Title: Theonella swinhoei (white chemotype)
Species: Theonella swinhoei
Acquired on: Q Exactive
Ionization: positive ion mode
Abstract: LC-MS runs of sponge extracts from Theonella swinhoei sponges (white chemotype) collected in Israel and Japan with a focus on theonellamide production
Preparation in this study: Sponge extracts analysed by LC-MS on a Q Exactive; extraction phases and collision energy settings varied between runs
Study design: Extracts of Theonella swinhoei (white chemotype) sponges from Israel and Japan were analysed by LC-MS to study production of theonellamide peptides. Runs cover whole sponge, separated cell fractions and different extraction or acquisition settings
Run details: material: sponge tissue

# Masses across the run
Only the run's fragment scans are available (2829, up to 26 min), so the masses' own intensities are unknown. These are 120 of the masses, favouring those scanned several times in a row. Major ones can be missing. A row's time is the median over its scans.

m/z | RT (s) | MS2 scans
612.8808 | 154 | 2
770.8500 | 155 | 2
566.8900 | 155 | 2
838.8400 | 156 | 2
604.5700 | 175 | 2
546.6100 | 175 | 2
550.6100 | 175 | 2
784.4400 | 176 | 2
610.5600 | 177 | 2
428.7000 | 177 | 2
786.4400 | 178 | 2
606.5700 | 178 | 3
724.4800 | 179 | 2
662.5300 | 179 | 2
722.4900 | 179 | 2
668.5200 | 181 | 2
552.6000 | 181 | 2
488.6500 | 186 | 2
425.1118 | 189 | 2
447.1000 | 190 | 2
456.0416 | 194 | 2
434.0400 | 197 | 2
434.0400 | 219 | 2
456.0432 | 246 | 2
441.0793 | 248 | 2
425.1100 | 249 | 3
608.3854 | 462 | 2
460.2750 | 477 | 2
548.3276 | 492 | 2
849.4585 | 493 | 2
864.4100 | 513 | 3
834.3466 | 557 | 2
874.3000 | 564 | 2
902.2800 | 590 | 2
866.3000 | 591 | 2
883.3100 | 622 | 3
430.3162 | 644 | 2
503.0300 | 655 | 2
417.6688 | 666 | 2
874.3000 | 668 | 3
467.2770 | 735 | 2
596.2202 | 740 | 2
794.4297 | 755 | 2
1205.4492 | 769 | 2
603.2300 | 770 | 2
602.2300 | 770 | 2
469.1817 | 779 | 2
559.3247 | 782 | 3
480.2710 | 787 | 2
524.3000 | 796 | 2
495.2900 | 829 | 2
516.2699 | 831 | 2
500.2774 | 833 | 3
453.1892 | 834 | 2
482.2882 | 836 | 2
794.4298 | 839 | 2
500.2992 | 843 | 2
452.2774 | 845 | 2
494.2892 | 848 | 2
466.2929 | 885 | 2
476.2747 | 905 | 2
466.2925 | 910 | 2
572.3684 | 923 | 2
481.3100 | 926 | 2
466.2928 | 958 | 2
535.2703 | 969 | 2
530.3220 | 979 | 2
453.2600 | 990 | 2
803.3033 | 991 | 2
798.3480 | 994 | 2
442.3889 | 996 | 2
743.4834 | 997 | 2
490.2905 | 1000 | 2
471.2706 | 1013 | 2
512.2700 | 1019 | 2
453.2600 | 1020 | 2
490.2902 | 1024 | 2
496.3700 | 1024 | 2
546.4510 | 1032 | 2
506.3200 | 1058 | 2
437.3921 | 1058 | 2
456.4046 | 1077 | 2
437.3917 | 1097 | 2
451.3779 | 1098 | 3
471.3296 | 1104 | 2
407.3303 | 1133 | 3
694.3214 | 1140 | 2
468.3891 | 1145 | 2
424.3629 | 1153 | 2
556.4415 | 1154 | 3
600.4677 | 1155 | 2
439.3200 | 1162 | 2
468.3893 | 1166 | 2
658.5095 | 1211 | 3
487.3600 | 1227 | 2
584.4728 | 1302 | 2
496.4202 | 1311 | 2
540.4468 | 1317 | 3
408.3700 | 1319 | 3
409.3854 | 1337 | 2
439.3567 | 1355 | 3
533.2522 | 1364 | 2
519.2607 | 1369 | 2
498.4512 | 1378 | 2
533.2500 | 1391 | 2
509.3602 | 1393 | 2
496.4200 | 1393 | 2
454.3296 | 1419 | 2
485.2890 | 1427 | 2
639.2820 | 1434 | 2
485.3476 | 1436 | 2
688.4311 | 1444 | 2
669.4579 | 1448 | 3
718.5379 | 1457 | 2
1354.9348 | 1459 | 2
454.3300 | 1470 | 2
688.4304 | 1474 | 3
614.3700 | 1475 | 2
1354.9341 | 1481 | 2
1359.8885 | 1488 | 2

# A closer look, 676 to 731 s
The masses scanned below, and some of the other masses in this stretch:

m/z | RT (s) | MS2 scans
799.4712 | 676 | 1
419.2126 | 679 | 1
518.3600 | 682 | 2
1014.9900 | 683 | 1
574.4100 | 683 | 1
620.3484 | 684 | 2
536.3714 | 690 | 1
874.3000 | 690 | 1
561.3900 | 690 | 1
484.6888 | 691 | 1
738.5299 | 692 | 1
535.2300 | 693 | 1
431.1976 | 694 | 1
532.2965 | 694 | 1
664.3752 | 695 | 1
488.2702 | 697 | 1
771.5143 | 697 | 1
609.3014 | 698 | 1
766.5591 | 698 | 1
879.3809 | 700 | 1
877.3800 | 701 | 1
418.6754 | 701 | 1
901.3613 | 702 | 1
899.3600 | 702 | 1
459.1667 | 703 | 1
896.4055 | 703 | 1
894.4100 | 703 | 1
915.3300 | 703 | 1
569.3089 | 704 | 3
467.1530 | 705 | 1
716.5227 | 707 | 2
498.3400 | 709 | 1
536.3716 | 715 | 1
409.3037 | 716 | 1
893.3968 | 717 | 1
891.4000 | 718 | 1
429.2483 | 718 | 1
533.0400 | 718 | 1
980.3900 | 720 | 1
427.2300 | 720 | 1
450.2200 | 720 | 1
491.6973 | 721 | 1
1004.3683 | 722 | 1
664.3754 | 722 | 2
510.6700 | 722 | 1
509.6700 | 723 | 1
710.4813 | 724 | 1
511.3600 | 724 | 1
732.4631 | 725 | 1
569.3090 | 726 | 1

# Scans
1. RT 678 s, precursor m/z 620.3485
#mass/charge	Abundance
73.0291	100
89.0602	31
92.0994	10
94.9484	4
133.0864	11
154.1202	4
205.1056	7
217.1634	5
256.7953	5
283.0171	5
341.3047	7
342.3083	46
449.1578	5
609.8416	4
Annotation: By mass alone: 133.0864 C6H13O3+, 89.0602 C4H9O2+, 73.0291 C3H5O2+. No confident formula. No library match.

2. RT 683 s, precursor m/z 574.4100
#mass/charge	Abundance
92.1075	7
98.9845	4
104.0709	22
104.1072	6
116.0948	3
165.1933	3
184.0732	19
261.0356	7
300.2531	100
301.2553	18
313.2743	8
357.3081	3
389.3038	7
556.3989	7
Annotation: By mass alone: 104.1072 C5H14NO+, 104.0709 C4H10NO2+. No confident formula. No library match.

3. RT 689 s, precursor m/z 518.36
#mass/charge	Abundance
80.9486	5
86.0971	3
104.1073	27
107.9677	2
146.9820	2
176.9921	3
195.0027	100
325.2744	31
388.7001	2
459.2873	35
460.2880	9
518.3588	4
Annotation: By mass alone: 104.1073 C5H14NO+. No confident formula. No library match.

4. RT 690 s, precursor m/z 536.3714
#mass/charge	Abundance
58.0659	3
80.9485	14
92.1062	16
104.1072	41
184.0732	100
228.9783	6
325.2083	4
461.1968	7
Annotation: [M+H]+ of LPC 19:1, C27H54NO7P (rule-based lipid annotation).
Fragment ions:
- 184.0732: C5H15NO4P+
- 104.1072: C5H14NO+

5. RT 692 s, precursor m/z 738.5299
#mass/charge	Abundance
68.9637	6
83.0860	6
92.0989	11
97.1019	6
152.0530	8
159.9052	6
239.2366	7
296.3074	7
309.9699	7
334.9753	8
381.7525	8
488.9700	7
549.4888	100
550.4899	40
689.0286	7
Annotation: [M+NH4]+ of PG 32:1, C38H73O10P (rule-based lipid annotation).
Fragment ions:
- 549.4888: C35H65O4+
- 239.2366: C16H31O+
- 97.1019: C7H13+
- 83.0860: C6H11+

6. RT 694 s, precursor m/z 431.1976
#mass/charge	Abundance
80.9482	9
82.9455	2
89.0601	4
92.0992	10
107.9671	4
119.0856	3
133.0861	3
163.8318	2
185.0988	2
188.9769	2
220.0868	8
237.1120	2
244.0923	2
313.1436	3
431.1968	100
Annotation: By mass alone: 133.0861 C6H13O3+, 119.0856 C9H11+, 89.0601 C4H9O2+. No confident formula. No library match.

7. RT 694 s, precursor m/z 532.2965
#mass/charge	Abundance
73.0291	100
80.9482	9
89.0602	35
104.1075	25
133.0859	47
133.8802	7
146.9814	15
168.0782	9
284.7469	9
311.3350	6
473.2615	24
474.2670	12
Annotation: By mass alone: 133.0859 C6H13O3+, 104.1075 C5H14NO+, 89.0602 C4H9O2+, 73.0291 C3H5O2+. No confident formula. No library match.

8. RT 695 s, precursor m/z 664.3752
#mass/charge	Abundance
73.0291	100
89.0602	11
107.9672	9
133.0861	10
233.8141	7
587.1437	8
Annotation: By mass alone: 133.0861 C6H13O3+, 89.0602 C4H9O2+, 73.0291 C3H5O2+. No confident formula. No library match.

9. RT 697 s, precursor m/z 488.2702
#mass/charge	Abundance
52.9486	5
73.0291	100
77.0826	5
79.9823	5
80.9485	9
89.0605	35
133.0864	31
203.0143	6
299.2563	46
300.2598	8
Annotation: By mass alone: 133.0864 C6H13O3+, 89.0605 C4H9O2+, 73.0291 C3H5O2+. No confident formula. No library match.

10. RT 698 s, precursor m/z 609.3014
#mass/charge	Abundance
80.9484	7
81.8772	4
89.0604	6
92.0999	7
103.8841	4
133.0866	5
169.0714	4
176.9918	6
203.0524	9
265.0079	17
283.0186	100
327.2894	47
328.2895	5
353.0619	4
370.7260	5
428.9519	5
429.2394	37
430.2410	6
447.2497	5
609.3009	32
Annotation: By mass alone: 133.0866 C6H13O3+, 89.0604 C4H9O2+. No confident formula. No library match.

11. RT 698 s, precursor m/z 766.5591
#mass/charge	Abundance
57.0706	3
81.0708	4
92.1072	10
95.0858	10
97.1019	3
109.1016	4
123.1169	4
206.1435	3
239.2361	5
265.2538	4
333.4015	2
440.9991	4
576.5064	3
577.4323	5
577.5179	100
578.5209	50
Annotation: Fragments are those of a phosphatidylglycerol (or its isomer BMP). Mass fits PG 34:1, C40H77O10P, as [M+NH4]+.
Fragment ions:
- 95.0858: C7H11+

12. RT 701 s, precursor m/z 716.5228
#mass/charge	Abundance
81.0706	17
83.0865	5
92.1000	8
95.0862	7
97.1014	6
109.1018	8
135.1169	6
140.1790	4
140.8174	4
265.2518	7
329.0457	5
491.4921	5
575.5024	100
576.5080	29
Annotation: phosphatidylethanolamine; PE 34:2; C39H74NO8P; [M+H]+.
Fragment ions:
- 135.1169: C10H15+
- 109.1018: C8H13+
- 97.1014: C7H13+
- 95.0862: C7H11+
- 83.0865: C6H11+
- 81.0706: C6H9+

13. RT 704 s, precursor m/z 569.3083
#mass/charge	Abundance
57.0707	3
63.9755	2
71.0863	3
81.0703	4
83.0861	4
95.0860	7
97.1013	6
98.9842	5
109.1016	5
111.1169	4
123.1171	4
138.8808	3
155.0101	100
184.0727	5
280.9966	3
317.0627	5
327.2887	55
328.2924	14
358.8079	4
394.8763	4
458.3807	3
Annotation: By mass alone: 97.1013 C7H13+, 95.0860 C7H11+. No confident formula. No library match.

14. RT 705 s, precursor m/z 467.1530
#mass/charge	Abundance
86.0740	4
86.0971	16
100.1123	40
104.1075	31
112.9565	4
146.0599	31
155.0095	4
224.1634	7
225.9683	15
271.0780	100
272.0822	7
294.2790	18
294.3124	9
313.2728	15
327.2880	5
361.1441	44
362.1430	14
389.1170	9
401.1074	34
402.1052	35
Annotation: By mass alone: 104.1075 C5H14NO+, 100.1123 C6H14N+, 86.0971 C5H12N+. No confident formula. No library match.

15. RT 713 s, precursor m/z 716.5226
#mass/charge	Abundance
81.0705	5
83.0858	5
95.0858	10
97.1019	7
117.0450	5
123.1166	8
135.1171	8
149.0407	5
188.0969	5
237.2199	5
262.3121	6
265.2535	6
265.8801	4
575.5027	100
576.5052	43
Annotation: [M+H]+ of PE 34:2, C39H74NO8P (rule-based lipid annotation).
Fragment ions:
- 265.2535: C18H33O+
- 135.1171: C10H15+
- 123.1166: C9H15+
- 97.1019: C7H13+
- 95.0858: C7H11+
- 83.0858: C6H11+
- 81.0705: C6H9+

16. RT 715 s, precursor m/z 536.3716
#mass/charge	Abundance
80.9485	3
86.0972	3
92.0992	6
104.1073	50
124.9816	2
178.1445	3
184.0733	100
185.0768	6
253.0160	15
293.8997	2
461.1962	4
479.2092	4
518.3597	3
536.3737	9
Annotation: LPC 19:1, C27H54NO7P, [M+H]+; lysophosphatidylcholine by its class-specific fragments.
Fragment ions:
- 536.3737: C27H55NO7P+ precursor
- 184.0733: C5H15NO4P+
- 104.1073: C5H14NO+

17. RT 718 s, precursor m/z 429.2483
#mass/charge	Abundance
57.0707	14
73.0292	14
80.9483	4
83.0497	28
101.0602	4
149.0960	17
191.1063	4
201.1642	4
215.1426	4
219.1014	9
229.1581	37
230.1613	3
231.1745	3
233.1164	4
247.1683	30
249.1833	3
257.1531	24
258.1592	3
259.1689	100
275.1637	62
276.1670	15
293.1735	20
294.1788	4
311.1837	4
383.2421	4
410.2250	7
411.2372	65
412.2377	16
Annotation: By mass alone: 83.0497 C5H7O+, 73.0292 C3H5O2+. No confident formula. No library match.

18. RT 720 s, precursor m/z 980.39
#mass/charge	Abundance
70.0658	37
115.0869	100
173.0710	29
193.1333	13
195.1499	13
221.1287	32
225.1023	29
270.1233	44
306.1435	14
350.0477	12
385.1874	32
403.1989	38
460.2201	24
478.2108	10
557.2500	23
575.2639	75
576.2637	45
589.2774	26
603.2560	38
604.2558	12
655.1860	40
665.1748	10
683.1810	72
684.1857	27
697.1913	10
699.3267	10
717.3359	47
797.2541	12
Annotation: By mass alone: 115.0869 C5H11N2O+, 70.0658 C4H8N+. No confident formula. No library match.

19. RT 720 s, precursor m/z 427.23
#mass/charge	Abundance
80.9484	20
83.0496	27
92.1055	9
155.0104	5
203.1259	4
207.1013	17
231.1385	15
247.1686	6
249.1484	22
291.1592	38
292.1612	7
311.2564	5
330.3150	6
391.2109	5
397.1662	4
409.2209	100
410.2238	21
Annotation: By mass alone: 83.0496 C5H7O+. No confident formula. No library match.

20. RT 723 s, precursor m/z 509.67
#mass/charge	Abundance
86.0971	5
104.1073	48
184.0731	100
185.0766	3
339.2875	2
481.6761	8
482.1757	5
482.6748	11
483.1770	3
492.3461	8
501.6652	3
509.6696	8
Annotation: By mass alone: 104.1073 C5H14NO+, 86.0971 C5H12N+. No confident formula. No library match.

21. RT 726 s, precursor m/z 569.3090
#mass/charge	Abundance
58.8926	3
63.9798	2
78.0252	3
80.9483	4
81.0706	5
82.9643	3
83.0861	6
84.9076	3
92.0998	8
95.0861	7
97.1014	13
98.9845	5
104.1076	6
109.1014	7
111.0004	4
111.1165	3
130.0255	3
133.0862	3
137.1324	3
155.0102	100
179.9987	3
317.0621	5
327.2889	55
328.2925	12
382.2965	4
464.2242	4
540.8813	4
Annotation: By mass alone: 109.1014 C8H13+, 104.1076 C5H14NO+, 97.1014 C7H13+, 95.0861 C7H11+, 83.0861 C6H11+, 81.0706 C6H9+. No confident formula. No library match.

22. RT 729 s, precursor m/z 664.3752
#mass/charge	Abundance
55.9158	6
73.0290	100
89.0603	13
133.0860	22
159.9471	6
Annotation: By mass alone: 133.0860 C6H13O3+, 89.0603 C4H9O2+, 73.0290 C3H5O2+. No confident formula. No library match.

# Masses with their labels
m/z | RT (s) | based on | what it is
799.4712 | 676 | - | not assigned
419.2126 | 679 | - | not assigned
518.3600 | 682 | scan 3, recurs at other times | not assigned (perhaps background, or a peak's tail)
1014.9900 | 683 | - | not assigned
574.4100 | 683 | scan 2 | not assigned
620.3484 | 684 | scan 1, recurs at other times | not assigned (perhaps background, or a peak's tail)
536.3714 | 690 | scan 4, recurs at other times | LPC 19:1, C27H54NO7P [M+H]+ (perhaps background, or a peak's tail)
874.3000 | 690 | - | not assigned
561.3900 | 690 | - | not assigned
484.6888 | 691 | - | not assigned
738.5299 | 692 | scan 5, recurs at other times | PG 32:1 or its isomer BMP, C38H73O10P [M+NH4]+ (perhaps background, or a peak's tail)
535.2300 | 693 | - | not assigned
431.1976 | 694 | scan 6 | not assigned
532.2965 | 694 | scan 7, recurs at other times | not assigned (perhaps background, or a peak's tail)
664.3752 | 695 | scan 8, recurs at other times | not assigned (perhaps background, or a peak's tail)
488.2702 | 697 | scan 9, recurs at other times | not assigned (perhaps background, or a peak's tail)
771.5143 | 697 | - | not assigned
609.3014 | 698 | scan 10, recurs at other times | not assigned (perhaps background, or a peak's tail)
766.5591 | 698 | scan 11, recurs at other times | PG 34:1 or its isomer BMP, C40H77O10P [M+NH4]+ (perhaps background, or a peak's tail)
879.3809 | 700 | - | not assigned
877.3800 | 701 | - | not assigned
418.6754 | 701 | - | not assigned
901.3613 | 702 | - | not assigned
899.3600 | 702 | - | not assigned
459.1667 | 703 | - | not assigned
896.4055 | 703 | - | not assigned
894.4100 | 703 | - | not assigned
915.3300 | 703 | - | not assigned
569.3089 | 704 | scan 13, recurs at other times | not assigned (perhaps background, or a peak's tail)
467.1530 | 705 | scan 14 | not assigned
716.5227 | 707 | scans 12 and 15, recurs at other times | PE 34:2, C39H74NO8P [M+H]+ (perhaps background, or a peak's tail)
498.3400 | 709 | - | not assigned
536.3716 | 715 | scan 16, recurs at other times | LPC 19:1, C27H54NO7P [M+H]+ (perhaps background, or a peak's tail)
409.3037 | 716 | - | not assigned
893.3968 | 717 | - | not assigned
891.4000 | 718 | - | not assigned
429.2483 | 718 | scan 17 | not assigned
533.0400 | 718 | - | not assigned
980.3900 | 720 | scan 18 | not assigned
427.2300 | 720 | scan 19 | not assigned
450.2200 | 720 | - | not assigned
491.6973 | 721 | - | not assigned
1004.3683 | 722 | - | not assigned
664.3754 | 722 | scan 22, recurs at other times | not assigned (perhaps background, or a peak's tail)
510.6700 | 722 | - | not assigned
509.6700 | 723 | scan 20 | not assigned
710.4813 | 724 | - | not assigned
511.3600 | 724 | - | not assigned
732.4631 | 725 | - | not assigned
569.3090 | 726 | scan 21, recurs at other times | not assigned (perhaps background, or a peak's tail)